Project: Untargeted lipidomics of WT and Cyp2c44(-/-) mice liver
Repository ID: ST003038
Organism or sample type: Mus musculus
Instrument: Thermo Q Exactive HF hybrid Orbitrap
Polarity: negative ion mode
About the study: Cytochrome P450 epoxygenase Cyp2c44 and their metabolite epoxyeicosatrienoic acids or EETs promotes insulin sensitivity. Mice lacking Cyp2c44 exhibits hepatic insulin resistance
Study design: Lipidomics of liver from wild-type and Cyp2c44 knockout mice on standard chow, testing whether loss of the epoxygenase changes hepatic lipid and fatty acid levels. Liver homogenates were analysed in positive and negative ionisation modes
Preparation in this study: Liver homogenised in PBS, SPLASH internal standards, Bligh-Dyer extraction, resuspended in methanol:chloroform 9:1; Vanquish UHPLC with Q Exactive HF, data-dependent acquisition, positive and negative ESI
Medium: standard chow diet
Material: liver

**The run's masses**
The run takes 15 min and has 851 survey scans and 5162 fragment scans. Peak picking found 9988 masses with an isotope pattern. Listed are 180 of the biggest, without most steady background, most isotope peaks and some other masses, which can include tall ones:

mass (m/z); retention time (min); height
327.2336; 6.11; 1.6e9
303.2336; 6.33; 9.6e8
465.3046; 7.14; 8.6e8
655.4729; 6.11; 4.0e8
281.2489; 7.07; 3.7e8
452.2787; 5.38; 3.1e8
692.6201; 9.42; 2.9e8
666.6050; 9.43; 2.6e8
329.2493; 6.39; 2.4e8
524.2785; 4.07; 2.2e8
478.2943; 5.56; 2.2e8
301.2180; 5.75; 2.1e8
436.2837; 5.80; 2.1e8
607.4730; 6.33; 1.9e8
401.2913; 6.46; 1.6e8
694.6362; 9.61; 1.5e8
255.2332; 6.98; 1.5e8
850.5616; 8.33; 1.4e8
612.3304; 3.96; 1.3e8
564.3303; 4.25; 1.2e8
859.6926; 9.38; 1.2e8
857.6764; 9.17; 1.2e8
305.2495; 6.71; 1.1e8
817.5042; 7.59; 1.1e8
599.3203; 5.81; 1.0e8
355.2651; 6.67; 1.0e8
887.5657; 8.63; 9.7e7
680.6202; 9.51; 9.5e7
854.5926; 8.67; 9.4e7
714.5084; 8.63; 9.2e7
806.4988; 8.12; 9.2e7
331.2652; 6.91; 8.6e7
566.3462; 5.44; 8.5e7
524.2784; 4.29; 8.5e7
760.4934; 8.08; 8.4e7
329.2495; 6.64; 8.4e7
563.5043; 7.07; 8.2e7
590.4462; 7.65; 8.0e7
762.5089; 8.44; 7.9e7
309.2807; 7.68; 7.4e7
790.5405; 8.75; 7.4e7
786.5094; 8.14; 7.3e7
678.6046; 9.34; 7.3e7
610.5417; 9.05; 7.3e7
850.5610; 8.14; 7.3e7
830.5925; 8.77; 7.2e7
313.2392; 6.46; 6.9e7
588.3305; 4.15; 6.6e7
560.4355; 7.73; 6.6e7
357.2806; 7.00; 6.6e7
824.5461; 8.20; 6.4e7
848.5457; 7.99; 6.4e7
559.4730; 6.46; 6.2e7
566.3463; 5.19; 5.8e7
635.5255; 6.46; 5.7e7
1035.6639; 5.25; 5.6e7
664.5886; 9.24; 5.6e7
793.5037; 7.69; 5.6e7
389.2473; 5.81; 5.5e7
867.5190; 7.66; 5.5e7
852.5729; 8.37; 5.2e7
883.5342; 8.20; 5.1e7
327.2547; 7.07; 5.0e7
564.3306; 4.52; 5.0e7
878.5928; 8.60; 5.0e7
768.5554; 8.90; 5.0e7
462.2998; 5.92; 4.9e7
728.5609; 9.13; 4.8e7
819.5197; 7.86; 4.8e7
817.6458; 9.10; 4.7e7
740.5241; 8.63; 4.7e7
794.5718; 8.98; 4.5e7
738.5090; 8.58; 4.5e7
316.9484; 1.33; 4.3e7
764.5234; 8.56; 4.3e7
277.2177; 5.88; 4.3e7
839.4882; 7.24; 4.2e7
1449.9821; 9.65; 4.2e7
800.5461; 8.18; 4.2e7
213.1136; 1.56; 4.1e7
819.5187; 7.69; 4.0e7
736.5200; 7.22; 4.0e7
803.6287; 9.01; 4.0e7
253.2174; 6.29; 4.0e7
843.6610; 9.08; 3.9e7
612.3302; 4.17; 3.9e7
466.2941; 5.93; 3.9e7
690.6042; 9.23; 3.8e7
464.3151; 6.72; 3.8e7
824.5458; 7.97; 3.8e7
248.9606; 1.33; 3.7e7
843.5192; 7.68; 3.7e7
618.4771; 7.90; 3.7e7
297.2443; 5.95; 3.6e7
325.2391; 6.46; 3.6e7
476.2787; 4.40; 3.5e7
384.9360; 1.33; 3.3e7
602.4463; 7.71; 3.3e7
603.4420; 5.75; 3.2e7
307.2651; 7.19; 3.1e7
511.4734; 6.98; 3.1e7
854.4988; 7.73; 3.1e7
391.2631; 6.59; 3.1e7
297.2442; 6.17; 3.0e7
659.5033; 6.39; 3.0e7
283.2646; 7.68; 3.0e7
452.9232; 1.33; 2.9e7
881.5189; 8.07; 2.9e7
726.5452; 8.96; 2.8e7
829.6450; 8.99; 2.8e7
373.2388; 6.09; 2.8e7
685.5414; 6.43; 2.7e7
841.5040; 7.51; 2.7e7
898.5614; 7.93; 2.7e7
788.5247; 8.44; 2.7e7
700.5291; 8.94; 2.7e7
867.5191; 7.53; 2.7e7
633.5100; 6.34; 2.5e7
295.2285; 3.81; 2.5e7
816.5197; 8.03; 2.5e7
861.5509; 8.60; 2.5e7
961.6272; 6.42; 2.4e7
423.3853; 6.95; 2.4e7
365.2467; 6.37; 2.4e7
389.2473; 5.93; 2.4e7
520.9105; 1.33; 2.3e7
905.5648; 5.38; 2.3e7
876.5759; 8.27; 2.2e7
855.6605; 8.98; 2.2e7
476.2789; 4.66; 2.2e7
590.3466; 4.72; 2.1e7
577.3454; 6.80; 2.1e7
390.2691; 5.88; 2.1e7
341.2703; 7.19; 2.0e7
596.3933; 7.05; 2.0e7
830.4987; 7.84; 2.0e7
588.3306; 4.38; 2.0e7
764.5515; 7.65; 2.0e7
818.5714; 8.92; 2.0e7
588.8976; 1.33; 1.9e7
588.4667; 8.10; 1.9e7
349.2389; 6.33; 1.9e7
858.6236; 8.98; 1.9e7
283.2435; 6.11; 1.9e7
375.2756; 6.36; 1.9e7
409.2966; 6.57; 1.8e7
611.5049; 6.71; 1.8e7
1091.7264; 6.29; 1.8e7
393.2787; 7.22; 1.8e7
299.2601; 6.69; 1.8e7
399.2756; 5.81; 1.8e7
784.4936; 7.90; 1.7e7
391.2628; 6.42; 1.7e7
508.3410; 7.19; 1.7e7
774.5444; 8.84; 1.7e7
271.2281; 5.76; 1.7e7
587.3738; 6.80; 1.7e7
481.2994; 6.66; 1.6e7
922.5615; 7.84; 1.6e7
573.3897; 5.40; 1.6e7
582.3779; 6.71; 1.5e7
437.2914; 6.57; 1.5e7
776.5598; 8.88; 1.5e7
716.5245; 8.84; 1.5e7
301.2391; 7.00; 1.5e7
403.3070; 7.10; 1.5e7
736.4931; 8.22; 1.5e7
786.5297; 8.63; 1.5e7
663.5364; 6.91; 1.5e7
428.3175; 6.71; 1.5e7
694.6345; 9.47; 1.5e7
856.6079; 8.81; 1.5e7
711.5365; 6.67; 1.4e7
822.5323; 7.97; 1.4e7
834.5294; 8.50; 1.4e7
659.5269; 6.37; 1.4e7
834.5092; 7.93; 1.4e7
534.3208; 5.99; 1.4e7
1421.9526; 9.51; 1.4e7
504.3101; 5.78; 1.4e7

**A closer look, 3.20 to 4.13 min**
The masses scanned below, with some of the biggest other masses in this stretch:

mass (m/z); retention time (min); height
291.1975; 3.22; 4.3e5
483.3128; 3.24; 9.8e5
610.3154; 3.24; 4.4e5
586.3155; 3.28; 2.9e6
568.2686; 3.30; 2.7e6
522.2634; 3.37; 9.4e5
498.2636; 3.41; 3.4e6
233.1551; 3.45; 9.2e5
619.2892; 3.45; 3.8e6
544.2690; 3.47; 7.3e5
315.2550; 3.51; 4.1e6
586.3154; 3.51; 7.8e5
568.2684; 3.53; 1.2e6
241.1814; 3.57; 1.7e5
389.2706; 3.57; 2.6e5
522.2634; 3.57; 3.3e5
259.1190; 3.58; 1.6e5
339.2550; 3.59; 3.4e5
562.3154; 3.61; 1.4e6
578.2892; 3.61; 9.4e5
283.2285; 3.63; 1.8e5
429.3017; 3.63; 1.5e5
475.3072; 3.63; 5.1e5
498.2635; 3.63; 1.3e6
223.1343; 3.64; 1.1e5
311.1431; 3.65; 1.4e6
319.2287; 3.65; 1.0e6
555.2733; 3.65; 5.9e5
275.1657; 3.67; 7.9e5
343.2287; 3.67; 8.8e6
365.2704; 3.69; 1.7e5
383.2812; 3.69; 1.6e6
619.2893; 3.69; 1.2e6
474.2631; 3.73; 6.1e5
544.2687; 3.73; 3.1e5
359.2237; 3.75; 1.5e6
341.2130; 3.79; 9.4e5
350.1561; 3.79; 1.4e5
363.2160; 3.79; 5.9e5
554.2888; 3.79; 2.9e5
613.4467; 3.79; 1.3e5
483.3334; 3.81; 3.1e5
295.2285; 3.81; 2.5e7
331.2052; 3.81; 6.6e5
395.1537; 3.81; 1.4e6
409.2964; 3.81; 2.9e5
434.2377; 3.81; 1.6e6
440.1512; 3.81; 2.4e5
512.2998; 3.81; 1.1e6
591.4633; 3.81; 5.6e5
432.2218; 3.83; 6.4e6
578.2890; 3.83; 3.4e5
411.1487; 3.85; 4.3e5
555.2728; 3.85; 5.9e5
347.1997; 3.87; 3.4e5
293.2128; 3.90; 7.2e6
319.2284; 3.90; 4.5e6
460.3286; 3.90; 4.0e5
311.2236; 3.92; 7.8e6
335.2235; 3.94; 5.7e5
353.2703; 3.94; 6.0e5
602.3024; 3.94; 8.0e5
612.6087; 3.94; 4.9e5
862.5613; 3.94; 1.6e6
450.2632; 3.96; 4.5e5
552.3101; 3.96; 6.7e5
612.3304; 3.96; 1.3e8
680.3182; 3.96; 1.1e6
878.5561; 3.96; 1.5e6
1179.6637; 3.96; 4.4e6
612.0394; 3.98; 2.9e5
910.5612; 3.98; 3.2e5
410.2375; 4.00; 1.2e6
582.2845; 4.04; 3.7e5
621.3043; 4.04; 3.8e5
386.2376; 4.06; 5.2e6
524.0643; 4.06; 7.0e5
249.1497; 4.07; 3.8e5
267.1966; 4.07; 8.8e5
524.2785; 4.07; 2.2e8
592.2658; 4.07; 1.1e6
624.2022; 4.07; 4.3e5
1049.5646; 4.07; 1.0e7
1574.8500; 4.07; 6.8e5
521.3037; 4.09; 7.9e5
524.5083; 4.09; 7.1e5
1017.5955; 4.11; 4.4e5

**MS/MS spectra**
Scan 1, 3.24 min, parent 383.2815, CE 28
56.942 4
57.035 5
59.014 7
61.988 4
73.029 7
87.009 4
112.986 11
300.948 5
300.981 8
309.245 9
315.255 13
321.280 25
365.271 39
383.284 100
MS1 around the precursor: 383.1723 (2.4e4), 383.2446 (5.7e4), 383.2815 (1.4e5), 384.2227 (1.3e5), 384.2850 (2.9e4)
Losses from the precursor: H2O to 365.271. Formula candidates: C22H39O5- 0.80; C23H35N4O- 0.19. Assuming C22H39O5-: peaks explained: 365.271 C22H37O4-, 321.280 C21H37O2-, 315.255 C18H35O4-, 309.245 C19H33O3-, 87.009 C3H3O3-, 73.029 C3H5O2-, 59.014 C2H3O2-, 57.035 C3H5O-. The spectrum may be mixed.

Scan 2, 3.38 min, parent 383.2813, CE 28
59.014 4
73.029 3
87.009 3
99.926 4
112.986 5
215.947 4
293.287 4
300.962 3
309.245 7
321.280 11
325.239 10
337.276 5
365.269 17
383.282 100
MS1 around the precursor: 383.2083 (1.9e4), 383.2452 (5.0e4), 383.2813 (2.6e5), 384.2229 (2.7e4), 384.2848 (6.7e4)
Ion formula C22H39O5-; adduct and structure open. (p = 0.96).
Peaks:
- 59.014: C2H3O2-
- 73.029: C3H5O2-
- 87.009: C3H3O3-
- 309.245: C19H33O3- (loss of C3H6O2)
- 321.280: C21H37O2- (loss of CH2O3)
- 325.239: C19H33O4- (loss of C3H6O)
- 337.276: C21H37O3- (loss of CH2O2)
- 365.269: C22H37O4- (loss of H2O)
- 383.282: C22H39O5- (precursor)

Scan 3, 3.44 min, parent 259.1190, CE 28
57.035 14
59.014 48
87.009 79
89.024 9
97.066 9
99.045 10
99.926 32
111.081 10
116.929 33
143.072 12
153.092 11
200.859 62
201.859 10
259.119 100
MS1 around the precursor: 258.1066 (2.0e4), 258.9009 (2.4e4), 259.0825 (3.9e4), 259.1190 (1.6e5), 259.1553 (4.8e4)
Ion formula C12H19O6-; adduct and structure open. (p = 0.96).
Peaks:
- 57.035: C3H5O-
- 59.014: C2H3O2-
- 87.009: C3H3O3-
- 89.024: C3H5O3-
- 97.066: C6H9O-
- 99.045: C5H7O2-
- 111.081: C7H11O-
- 143.072: C7H11O3-
- 153.092: C9H13O2-
- 259.119: C12H19O6- (precursor)

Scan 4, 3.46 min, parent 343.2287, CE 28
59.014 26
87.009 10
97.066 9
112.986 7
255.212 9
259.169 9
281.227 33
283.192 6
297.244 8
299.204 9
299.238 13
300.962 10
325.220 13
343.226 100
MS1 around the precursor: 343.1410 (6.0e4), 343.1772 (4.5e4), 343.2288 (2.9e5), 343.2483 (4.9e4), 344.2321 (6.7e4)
Losses from the precursor: CO2 to 299.238. Low-mass fragments fit 97.066 C6H9O-, 87.009 C3H3O3-, 59.014 C2H3O2-.

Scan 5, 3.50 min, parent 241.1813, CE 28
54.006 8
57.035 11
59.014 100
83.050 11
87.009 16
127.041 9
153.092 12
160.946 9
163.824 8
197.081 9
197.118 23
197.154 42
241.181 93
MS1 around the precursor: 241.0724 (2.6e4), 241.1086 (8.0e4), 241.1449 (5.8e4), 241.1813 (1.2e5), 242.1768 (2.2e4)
Ion formula C14H25O3-; adduct and structure open. (p = 0.96).
Chance of each structure for C14H26O3 [M-H]-:
- Menthyl (R,S)-3-hydroxybutyrate, CC(O)CC(=O)OC1CC(C)CCC1C(C)C: 34%
- something else: 66%
Peaks:
- 57.035: C3H5O-
- 59.014: C2H3O2-
- 83.050: C5H7O-
- 87.009: C3H3O3-
- 127.041: C6H7O3-
- 153.092: C9H13O2- (loss of C5H12O)
- 197.154: C12H21O2- (loss of C2H4O)
- 241.181: C14H25O3- (precursor)

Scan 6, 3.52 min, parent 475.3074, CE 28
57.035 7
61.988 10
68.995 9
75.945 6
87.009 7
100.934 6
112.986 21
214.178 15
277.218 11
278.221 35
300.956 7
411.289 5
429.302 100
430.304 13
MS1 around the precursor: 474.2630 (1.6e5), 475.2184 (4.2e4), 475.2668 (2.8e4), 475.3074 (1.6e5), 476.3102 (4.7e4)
Ion formula C28H43O6-; adduct and structure open. (p = 0.93).
Peaks:
- 57.035: C3H5O-
- 87.009: C3H3O3-
- 277.218: C18H29O2-
- 411.289: C27H39O3- (loss of CH2O2 + H2O)
- 429.302: C27H41O4- (loss of CH2O2)

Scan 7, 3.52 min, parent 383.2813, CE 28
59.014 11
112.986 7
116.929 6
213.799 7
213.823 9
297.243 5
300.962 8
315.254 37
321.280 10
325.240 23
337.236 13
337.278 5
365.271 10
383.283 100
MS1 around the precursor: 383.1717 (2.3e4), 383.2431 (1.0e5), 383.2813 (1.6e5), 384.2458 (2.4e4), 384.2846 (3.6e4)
Ion formula C22H39O5-; adduct and structure open. (p = 0.98).
Peaks:
- 59.014: C2H3O2-
- 297.243: C18H33O3- (loss of C4H6O2)
- 315.254: C18H35O4- (loss of C4H4O)
- 321.280: C21H37O2- (loss of CH2O3)
- 325.240: C19H33O4- (loss of C3H6O)
- 365.271: C22H37O4- (loss of H2O)
- 383.283: C22H39O5- (precursor)

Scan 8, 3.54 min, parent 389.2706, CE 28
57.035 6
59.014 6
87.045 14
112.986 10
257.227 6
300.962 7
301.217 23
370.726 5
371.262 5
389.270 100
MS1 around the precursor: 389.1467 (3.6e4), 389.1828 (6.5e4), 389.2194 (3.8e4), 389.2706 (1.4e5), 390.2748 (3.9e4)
Ion formula C24H37O4-; adduct and structure open. (p = 0.98).
Peaks:
- 57.035: C3H5O-
- 59.014: C2H3O2-
- 87.045: C4H7O2-
- 257.227: C19H29-
- 301.217: C20H29O2- (loss of C4H8O2)
- 389.270: C24H37O4- (precursor)

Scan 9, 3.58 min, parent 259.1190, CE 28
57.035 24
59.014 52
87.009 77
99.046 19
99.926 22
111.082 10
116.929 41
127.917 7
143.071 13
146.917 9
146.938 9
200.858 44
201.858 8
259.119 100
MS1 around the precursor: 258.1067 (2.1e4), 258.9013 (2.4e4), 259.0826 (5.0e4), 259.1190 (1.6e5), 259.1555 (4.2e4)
Ion formula C12H19O6-; adduct and structure open. (p = 0.96).
Peaks:
- 57.035: C3H5O-
- 59.014: C2H3O2-
- 87.009: C3H3O3-
- 99.046: C5H7O2-
- 111.082: C7H11O-
- 143.071: C7H11O3-
- 259.119: C12H19O6- (precursor)

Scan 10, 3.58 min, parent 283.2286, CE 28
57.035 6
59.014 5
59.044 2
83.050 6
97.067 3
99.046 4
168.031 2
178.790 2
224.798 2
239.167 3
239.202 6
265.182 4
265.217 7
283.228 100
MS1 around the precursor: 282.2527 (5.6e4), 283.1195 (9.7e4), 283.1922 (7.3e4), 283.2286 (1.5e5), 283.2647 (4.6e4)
Ion formula C17H31O3-; adduct and structure open. (p = 0.94).
Peaks:
- 57.035: C3H5O-
- 59.014: C2H3O2-
- 83.050: C5H7O-
- 97.067: C6H9O-
- 99.046: C5H7O2-
- 239.202: C15H27O2- (loss of C2H4O)
- 265.217: C17H29O2- (loss of H2O)
- 283.228: C17H31O3- (precursor)

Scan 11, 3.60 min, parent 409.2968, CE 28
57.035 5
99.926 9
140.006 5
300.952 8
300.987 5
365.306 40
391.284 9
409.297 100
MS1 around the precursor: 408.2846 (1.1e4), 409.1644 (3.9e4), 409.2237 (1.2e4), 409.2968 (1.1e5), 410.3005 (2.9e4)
Ion formula C24H41O5-; adduct and structure open. (p = 0.95).
Chance of each structure for C24H42O5 [M-H]-:
- CC(C(=O)O)C1CCC(C)(CCC2(C)C(C)CCC3C(C)(C)CCCC32O)OO1: 12%
- CCCCC(CC)CC1(C(=O)O)CC2OC2CC1(CC(CC)CCCC)C(=O)O: 3%
- CC(C(=O)O)C1CCC(C)(CCC2(O)C(C)CCC3C(C)(C)CCCC32C)OO1: 3%
- something else: 82%
Peaks:
- 57.035: C3H5O-
- 365.306: C23H41O3- (loss of CO2)
- 391.284: C24H39O4- (loss of H2O)
- 409.297: C24H41O5- (precursor)

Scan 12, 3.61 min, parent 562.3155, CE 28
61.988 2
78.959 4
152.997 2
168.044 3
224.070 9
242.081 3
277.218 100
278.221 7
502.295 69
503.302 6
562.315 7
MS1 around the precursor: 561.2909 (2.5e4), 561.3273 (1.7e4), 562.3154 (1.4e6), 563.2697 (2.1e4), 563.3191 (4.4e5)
Lipid: LPC 18:3 (C26H48NO7P, [M+HCOO]-).
Peaks:
- 224.070: C7H15NO5P-
- 277.218: C18H29O2-
- 502.295: C25H45NO7P- (loss of C2H4O2)
- 562.315: C27H49NO9P- (precursor)

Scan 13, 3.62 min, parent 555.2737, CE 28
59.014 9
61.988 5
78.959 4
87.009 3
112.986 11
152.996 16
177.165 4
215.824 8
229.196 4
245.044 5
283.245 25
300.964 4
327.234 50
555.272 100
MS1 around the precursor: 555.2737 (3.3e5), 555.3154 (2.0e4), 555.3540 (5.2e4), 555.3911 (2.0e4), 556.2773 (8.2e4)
Fragments are those of a lysophosphatidylglycerol. Mass fits LPG 22:6, C28H45O9P, as [M-H]-.
Peaks:
- 59.014: C2H3O2-
- 78.959: O3P-
- 87.009: C3H3O3-
- 152.996: C3H6O5P-
- 177.165: C13H21-
- 229.196: C17H25-
- 245.044: C6H14O8P-
- 283.245: C21H31-
- 327.234: C22H31O2-
- 555.272: C28H44O9P- (precursor)

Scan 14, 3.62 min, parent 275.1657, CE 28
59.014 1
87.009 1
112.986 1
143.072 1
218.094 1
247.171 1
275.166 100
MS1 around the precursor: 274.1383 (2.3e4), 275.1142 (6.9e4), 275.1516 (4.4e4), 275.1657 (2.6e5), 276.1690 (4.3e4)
Likely formula C17H24O3 ([M-H]-, ion C17H23O3-). (p = 0.93).
Peaks:
- 59.014: C2H3O2-
- 87.009: C3H3O3-
- 143.072: C7H11O3-
- 247.171: C16H23O2- (loss of CO)
- 275.166: C17H23O3- (precursor)

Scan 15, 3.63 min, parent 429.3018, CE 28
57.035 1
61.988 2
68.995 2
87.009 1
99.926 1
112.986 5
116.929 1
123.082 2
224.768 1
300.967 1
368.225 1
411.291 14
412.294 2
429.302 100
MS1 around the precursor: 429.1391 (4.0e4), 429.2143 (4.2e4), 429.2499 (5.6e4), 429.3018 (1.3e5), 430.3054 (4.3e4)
Ion formula C27H41O4-; adduct and structure open. (p = 1.00). Likely class: Steroids and steroid derivatives.
Peaks:
- 57.035: C3H5O-
- 87.009: C3H3O3-
- 123.082: C8H11O-
- 411.291: C27H39O3- (loss of H2O)
- 429.302: C27H41O4- (precursor)

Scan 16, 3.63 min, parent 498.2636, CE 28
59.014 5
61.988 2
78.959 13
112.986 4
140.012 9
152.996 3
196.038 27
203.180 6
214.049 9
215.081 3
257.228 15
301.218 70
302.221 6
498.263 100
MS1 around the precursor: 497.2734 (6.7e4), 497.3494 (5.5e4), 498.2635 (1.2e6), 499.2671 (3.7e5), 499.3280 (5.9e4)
Level 3: LPE 20:5 | C25H42NO7P | [M-H]-.
Peaks:
- 59.014: C2H3O2-
- 78.959: O3P-
- 140.012: C2H7NO4P-
- 196.038: C5H11NO5P-
- 203.180: C15H23-
- 214.049: C5H13NO6P-
- 257.228: C19H29-
- 301.218: C20H29O2-
- 498.263: C25H41NO7P- (precursor)

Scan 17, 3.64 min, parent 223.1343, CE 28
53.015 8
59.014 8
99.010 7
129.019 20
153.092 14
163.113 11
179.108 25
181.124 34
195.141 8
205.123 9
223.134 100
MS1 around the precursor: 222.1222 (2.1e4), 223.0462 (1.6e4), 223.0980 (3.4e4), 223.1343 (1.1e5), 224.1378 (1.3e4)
Ion formula C13H19O3-; adduct and structure open. (p = 1.00).
Peaks:
- 59.014: C2H3O2-
- 99.010: C4H3O3-
- 153.092: C9H13O2- (loss of C4H6O)
- 163.113: C11H15O- (loss of C2H4O2)
- 179.108: C11H15O2- (loss of C2H4O)
- 181.124: C11H17O2- (loss of C2H2O)
- 205.123: C13H17O2- (loss of H2O)
- 223.134: C13H19O3- (precursor)

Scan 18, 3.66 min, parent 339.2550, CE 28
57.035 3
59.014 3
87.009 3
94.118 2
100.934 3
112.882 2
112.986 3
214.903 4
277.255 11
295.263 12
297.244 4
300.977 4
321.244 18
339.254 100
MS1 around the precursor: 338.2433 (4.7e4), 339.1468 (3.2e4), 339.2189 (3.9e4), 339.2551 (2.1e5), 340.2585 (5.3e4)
Likely formula C20H36O4 ([M-H]-, ion C20H35O4-). A better scan would help confirm this. (p = 0.81).
Peaks:
- 57.035: C3H5O-
- 59.014: C2H3O2-
- 87.009: C3H3O3-
- 277.255: C19H33O- (loss of CH2O3)
- 297.244: C18H33O3- (loss of C2H2O)
- 321.244: C20H33O3- (loss of H2O)
- 339.254: C20H35O4- (precursor)

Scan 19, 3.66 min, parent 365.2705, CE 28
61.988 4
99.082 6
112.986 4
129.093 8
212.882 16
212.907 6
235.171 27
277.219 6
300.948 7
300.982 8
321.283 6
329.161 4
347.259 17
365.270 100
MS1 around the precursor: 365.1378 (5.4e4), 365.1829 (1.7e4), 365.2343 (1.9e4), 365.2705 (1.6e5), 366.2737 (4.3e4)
Ion formula C22H37O4-; adduct and structure open. (p = 0.97).
Peaks:
- 99.082: C6H11O-
- 129.093: C7H13O2-
- 235.171: C15H23O2-
- 277.219: C18H29O2- (loss of C4H8O2)
- 347.259: C22H35O3- (loss of H2O)
- 365.270: C22H37O4- (precursor)

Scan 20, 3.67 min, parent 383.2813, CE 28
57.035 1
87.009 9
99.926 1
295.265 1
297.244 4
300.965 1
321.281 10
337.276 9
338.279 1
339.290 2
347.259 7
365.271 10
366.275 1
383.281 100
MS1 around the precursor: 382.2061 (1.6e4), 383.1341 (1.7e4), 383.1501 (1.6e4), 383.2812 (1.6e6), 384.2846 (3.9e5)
Ion formula C22H39O5-; adduct and structure open. (p = 1.00). Likely class: Fatty Acyls.
Peaks:
- 57.035: C3H5O-
- 87.009: C3H3O3-
- 295.265: C19H35O2- (loss of C3H4O3)
- 297.244: C18H33O3- (loss of C4H6O2)
- 321.281: C21H37O2- (loss of CH2O3)
- 337.276: C21H37O3- (loss of CH2O2)
- 339.290: C21H39O3- (loss of CO2)
- 347.259: C22H35O3- (loss of 2 H2O)
- 365.271: C22H37O4- (loss of H2O)
- 383.281: C22H39O5- (precursor)

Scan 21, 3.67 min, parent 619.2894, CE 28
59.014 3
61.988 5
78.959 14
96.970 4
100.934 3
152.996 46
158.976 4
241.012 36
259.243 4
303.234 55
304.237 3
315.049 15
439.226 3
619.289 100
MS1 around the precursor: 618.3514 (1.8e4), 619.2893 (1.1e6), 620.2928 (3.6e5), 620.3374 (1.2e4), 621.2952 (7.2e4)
Lipid: LPI 20:4 (C29H49O12P, [M-H]-).
Peaks:
- 59.014: C2H3O2-
- 78.959: O3P-
- 96.970: H2O4P-
- 152.996: C3H6O5P-
- 241.012: C6H10O8P-
- 259.243: C19H31-
- 303.234: C20H31O2-
- 315.049: C9H16O10P-
- 439.226: C23H36O6P-
- 619.289: C29H48O12P- (precursor)

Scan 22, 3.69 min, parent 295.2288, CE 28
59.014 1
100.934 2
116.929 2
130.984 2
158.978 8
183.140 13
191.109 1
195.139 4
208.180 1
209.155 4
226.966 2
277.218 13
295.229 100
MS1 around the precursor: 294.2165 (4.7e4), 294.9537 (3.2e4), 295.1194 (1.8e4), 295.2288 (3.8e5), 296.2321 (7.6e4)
Ion formula C18H31O3-; adduct and structure open. (p = 1.00).
Peaks:
- 59.014: C2H3O2-
- 183.140: C11H19O2-
- 195.139: C12H19O2-
- 209.155: C13H21O2- (loss of C5H10O)
- 277.218: C18H29O2- (loss of H2O)
- 295.229: C18H31O3- (precursor)

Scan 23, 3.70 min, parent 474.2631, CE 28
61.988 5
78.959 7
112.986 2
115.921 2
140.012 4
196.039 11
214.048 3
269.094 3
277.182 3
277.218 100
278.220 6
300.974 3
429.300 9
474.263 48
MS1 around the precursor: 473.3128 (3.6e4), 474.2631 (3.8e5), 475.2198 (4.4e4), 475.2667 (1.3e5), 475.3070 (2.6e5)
[M-H]- of LPE 18:3, C23H42NO7P (rule-based lipid annotation).
Peaks:
- 78.959: O3P-
- 196.039: C5H11NO5P-
- 277.218: C18H29O2-
- 474.263: C23H41NO7P- (precursor)

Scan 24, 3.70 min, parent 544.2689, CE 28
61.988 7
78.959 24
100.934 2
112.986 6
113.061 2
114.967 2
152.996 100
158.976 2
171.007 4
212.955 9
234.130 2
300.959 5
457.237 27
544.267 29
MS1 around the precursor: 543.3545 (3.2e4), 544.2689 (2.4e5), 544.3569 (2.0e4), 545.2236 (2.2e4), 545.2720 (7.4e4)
Ion formula C26H43NO9P-; adduct and structure open. (p = 1.00).
Peaks:
- 78.959: O3P-
- 152.996: C3H6O5P-
- 457.237: C23H38O7P- (loss of C3H5NO2)
- 544.267: C26H43NO9P- (precursor)

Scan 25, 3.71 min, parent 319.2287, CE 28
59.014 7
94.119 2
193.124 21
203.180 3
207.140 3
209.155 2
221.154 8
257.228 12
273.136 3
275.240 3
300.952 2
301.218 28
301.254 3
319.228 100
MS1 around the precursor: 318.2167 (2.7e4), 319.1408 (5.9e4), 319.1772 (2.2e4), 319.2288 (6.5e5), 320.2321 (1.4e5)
Ion formula C20H31O3-; adduct and structure open. (p = 1.00). Likely class: Fatty Acyls.
Peaks:
- 59.014: C2H3O2-
- 193.124: C12H17O2-
- 203.180: C15H23-
- 207.140: C13H19O2-
- 209.155: C13H21O2-
- 257.228: C19H29- (loss of CH2O3)
- 275.240: C19H31O- (loss of CO2)
- 301.218: C20H29O2- (loss of H2O)
- 319.228: C20H31O3- (precursor)

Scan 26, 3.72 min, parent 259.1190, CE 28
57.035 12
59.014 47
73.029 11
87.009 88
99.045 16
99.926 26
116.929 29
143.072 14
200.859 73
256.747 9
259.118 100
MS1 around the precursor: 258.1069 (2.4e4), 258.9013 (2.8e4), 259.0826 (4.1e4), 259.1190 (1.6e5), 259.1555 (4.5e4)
Ion formula C12H19O6-; adduct and structure open. (p = 0.96).
Peaks:
- 57.035: C3H5O-
- 59.014: C2H3O2-
- 73.029: C3H5O2-
- 87.009: C3H3O3-
- 99.045: C5H7O2-
- 143.072: C7H11O3-
- 259.118: C12H19O6- (precursor)

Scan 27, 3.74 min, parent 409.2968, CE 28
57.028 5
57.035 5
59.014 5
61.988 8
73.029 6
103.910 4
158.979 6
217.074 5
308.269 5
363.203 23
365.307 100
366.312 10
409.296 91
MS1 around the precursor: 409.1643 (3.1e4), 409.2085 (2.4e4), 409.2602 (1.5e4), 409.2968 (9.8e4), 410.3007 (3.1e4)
Likely formula C24H42O5 ([M-H]-, ion C24H41O5-). (p = 0.76) The spectrum may be mixed.
Chance of each structure for C24H42O5 [M-H]-:
- CCCCCCCCCCCCCCCCCC(O)=C1C(=O)OC(C)(C)OC1=O: 4%
- CCCCC(CC)CC1(C(=O)O)CC2OC2CC1(CC(CC)CCCC)C(=O)O: 4%
- CCCCC(CC)CC1(C(=O)O)CCC2OC2C1(CC(CC)CCCC)C(=O)O: 4%
- something else: 88%
Peaks:
- 57.035: C3H5O-
- 59.014: C2H3O2-
- 73.029: C3H5O2-
- 365.307: C23H41O3- (loss of CO2)
- 409.296: C24H41O5- (precursor)

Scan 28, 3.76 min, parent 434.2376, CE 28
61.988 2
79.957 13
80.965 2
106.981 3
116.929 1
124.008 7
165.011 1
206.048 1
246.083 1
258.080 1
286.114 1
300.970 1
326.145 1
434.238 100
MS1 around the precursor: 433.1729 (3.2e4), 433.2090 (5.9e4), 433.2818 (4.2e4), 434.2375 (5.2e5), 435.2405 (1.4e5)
Ion formula C24H36NO4S-; adduct and structure open. (p = 0.98). Likely class: Fatty Acyls.
Peaks:
- 80.965: HO3S-
- 106.981: C2H3O3S-
- 124.008: C2H6NO3S-
- 258.080: C11H16NO4S-
- 326.145: C16H24NO4S-
- 434.238: C24H36NO4S- (precursor)

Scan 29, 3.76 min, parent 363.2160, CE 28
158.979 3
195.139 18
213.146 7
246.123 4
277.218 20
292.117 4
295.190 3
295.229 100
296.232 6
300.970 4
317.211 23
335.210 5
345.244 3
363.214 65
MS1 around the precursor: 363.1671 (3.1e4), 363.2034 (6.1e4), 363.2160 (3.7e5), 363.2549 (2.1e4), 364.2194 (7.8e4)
Comes out with scan 22, and the two masses fit one molecule, C18H32O3, as [M-H]- there and [M-H+HCOONa]- here. That would make the ion C19H32NaO5-.
Peaks:
- 195.139: C12H19O2-
- 277.218: C18H29O2- (loss of CH3NaO3)
- 295.229: C18H31O3- (loss of CHNaO2)
- 317.211: C18H30NaO3- (loss of CH2O2)
- 363.214: C19H32NaO5- (precursor)

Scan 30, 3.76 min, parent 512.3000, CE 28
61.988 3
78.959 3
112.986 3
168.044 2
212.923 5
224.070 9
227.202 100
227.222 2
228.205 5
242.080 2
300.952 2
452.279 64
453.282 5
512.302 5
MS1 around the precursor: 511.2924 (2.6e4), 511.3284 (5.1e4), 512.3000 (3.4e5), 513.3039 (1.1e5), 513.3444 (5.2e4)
Lipid: LPC 14:0 (C22H46NO7P, [M+HCOO]-).
Peaks:
- 224.070: C7H15NO5P-
- 227.202: C14H27O2-
- 452.279: C21H43NO7P- (loss of C2H4O2)
- 512.302: C23H47NO9P- (precursor)

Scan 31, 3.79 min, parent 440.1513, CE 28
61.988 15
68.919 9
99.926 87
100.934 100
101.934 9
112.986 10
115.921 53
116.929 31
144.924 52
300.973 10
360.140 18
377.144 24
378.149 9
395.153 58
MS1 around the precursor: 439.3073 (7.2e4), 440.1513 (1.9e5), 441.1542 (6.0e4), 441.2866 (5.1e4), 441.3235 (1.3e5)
Unassigned.

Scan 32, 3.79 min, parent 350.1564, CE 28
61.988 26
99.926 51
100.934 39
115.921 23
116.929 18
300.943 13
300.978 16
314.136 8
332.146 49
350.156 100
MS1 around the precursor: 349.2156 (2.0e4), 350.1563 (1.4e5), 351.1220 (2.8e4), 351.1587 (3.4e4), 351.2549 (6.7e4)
Losses from the precursor: H2O to 332.146, 2 H2O to 314.136.

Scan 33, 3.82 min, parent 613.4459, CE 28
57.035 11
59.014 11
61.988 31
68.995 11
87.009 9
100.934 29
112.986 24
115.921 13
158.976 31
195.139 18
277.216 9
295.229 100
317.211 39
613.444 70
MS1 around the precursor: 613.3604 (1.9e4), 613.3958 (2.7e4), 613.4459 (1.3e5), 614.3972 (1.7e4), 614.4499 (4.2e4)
Elutes with scan 22, and the two masses fit one molecule, C18H32O3, as [M-H]- there and [2M+Na-2H]- here. So this ion is probably C36H62NaO6-.
Peaks:
- 57.035: C3H5O-
- 59.014: C2H3O2-
- 87.009: C3H3O3-
- 112.986: C2H2NaO4-
- 195.139: C12H19O2-
- 295.229: C18H31O3-
- 317.211: C18H30NaO3-
- 613.444: C36H62NaO6- (precursor)

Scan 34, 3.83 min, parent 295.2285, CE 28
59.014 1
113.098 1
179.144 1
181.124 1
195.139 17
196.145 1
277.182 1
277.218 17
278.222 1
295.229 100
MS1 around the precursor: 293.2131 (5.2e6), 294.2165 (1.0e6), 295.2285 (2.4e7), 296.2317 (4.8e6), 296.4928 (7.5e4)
C18H32O3, seen as [M-H]-: FA 18:2;O. Compound class: fatty acid.
Peaks:
- 59.014: C2H3O2-
- 113.098: C7H13O-
- 179.144: C12H19O-
- 181.124: C11H17O2-
- 195.139: C12H19O2-
- 277.218: C18H29O2- (loss of H2O)
- 295.229: C18H31O3- (precursor)

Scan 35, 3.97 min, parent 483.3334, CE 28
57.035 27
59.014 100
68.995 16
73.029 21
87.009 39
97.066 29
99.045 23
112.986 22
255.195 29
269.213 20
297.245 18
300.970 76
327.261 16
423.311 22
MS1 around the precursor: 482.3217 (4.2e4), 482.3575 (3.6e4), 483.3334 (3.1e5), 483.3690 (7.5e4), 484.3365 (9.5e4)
Tentative composition C27H47O7-. A better scan would help confirm this. (p = 0.74).
Peaks:
- 57.035: C3H5O-
- 59.014: C2H3O2-
- 73.029: C3H5O2-
- 87.009: C3H3O3-
- 97.066: C6H9O-
- 99.045: C5H7O2-
- 269.213: C16H29O3-
- 297.245: C18H33O3-
- 423.311: C25H43O5- (loss of C2H4O2)

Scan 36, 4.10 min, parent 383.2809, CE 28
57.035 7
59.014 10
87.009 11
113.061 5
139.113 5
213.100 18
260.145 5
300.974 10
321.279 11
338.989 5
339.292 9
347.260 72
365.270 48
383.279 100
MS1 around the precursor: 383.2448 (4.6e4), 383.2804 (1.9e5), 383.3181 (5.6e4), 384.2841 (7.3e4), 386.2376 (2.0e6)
Ion formula C22H39O5-; adduct and structure open. (p = 0.97). Likely class: Fatty Acyls.
Peaks:
- 57.035: C3H5O-
- 59.014: C2H3O2-
- 87.009: C3H3O3-
- 113.061: C6H9O2-
- 139.113: C9H15O-
- 339.292: C21H39O3- (loss of CO2)
- 347.260: C22H35O3- (loss of 2 H2O)
- 365.270: C22H37O4- (loss of H2O)
- 383.279: C22H39O5- (precursor)

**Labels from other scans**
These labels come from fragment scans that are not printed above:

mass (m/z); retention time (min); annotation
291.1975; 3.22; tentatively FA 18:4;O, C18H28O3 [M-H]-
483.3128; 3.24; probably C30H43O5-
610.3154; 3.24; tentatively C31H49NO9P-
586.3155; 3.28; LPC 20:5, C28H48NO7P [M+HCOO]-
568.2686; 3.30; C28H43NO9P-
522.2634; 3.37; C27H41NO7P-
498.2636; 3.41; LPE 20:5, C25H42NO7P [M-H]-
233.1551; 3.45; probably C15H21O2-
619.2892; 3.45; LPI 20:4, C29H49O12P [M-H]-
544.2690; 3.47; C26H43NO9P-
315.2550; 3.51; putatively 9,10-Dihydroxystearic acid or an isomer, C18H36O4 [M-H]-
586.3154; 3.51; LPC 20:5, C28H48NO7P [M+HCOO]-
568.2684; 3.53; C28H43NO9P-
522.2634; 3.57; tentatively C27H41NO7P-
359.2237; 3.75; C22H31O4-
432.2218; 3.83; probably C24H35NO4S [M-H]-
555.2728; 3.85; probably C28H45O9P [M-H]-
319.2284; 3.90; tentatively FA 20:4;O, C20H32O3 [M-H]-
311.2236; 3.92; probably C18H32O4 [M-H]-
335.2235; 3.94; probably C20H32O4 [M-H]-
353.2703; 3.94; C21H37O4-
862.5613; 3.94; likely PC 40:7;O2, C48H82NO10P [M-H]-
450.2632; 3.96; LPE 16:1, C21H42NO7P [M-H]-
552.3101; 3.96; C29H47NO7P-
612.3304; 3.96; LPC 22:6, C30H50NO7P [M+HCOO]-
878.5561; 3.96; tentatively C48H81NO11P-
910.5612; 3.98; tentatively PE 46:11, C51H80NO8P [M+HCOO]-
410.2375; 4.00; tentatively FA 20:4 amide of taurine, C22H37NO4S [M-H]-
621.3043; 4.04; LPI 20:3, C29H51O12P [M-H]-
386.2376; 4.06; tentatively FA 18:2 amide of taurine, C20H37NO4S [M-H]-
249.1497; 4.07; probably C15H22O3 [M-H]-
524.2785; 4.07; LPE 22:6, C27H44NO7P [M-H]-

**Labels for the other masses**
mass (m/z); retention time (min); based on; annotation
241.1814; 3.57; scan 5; C14H25O3-
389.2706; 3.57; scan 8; C24H37O4-
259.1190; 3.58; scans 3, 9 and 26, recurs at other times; C12H19O6- (perhaps background, or a peak's tail)
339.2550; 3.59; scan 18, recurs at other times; probably C20H36O4 [M-H]- (perhaps background, or a peak's tail)
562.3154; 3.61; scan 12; LPC 18:3, C26H48NO7P [M+HCOO]-
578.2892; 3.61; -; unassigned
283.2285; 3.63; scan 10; C17H31O3-
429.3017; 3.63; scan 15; C27H41O4-
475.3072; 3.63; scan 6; C28H43O6-
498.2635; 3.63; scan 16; LPE 20:5, C25H42NO7P [M-H]-
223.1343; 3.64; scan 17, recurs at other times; C13H19O3- (perhaps background, or a peak's tail)
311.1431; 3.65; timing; probably [M+Cl]- of the molecule that gives 275.1657 (C17H24O3)
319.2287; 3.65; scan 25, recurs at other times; C20H31O3- (perhaps background, or a peak's tail)
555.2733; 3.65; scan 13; LPG 22:6, C28H45O9P [M-H]-
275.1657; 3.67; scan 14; probably C17H24O3 [M-H]-
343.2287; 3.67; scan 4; unassigned
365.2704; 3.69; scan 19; C22H37O4-
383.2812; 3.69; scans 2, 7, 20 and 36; C22H39O5-
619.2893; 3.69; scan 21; LPI 20:4, C29H49O12P [M-H]-
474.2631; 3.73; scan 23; LPE 18:3, C23H42NO7P [M-H]-
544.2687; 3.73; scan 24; C26H43NO9P-
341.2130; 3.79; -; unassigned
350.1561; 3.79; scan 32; unassigned
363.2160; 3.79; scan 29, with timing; probably [M-H+HCOONa]- of the molecule that gives 295.2285 (putatively FA 18:2;O)
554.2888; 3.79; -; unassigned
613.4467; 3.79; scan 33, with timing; probably [2M+Na-2H]- of the molecule that gives 295.2285 (putatively FA 18:2;O)
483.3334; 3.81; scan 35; tentatively C27H47O7-
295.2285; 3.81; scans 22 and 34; putatively FA 18:2;O, C18H32O3 [M-H]-
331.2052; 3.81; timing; probably [M+Cl]- of the molecule that gives 295.2285 (putatively FA 18:2;O)
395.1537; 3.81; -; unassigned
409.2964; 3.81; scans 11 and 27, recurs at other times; probably C24H42O5 [M-H]- (the spectrum may be mixed) (perhaps background, or a peak's tail)
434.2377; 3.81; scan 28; C24H36NO4S-
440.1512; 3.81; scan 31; unassigned
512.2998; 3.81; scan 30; LPC 14:0, C22H46NO7P [M+HCOO]-
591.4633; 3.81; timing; probably [2M-H]- of the molecule that gives 295.2285 (putatively FA 18:2;O)
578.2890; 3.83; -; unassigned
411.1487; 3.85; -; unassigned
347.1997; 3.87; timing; probably [M+Cl]- of the molecule that gives 311.2236 (C18H32O4)
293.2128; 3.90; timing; probably [M-H-H2O]- of the molecule that gives 311.2236 (C18H32O4)
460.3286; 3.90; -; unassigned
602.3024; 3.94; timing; probably [M+Cl]- of the molecule that gives 612.3304 (LPC 22:6)
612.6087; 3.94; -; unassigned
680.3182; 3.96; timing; probably [M+HCOO+HCOONa]- of the molecule that gives 612.3304 (LPC 22:6)
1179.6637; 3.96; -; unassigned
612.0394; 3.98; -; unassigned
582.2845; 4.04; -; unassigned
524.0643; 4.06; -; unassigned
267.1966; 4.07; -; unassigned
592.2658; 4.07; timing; probably [M-H+HCOONa]- of the molecule that gives 524.2785 (LPE 22:6)
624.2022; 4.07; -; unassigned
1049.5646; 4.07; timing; probably [2M-H]- of the molecule that gives 524.2785 (LPE 22:6)
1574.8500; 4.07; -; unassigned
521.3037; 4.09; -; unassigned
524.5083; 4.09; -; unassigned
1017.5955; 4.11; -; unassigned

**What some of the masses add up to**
- At 3.67 min, 2 masses probably come from one molecule, C17H24O3: 275.1657 [M-H]- and 311.1431 [M+Cl]-.
- At 3.81 min, 5 masses probably come from one molecule, putatively FA 18:2;O (C18H32O3): 295.2285 [M-H]-, 331.2052 [M+Cl]-, 363.2160 [M-H+HCOONa]-, 591.4633 [2M-H]- and 613.4467 [2M+Na-2H]-.
- At 3.92 min, 3 masses probably come from one molecule, C18H32O4: 311.2236 [M-H]-, 347.1997 [M+Cl]- and 293.2128 [M-H-H2O]-.
- At 3.96 min, 3 masses probably come from one molecule, LPC 22:6 (C30H50NO7P): 612.3304 [M+HCOO]-, 602.3024 [M+Cl]- and 680.3182 [M+HCOO+HCOONa]-.
- At 4.07 min, 3 masses probably come from one molecule, LPE 22:6 (C27H44NO7P): 524.2785 [M-H]-, 592.2658 [M-H+HCOONa]- and 1049.5646 [2M-H]-.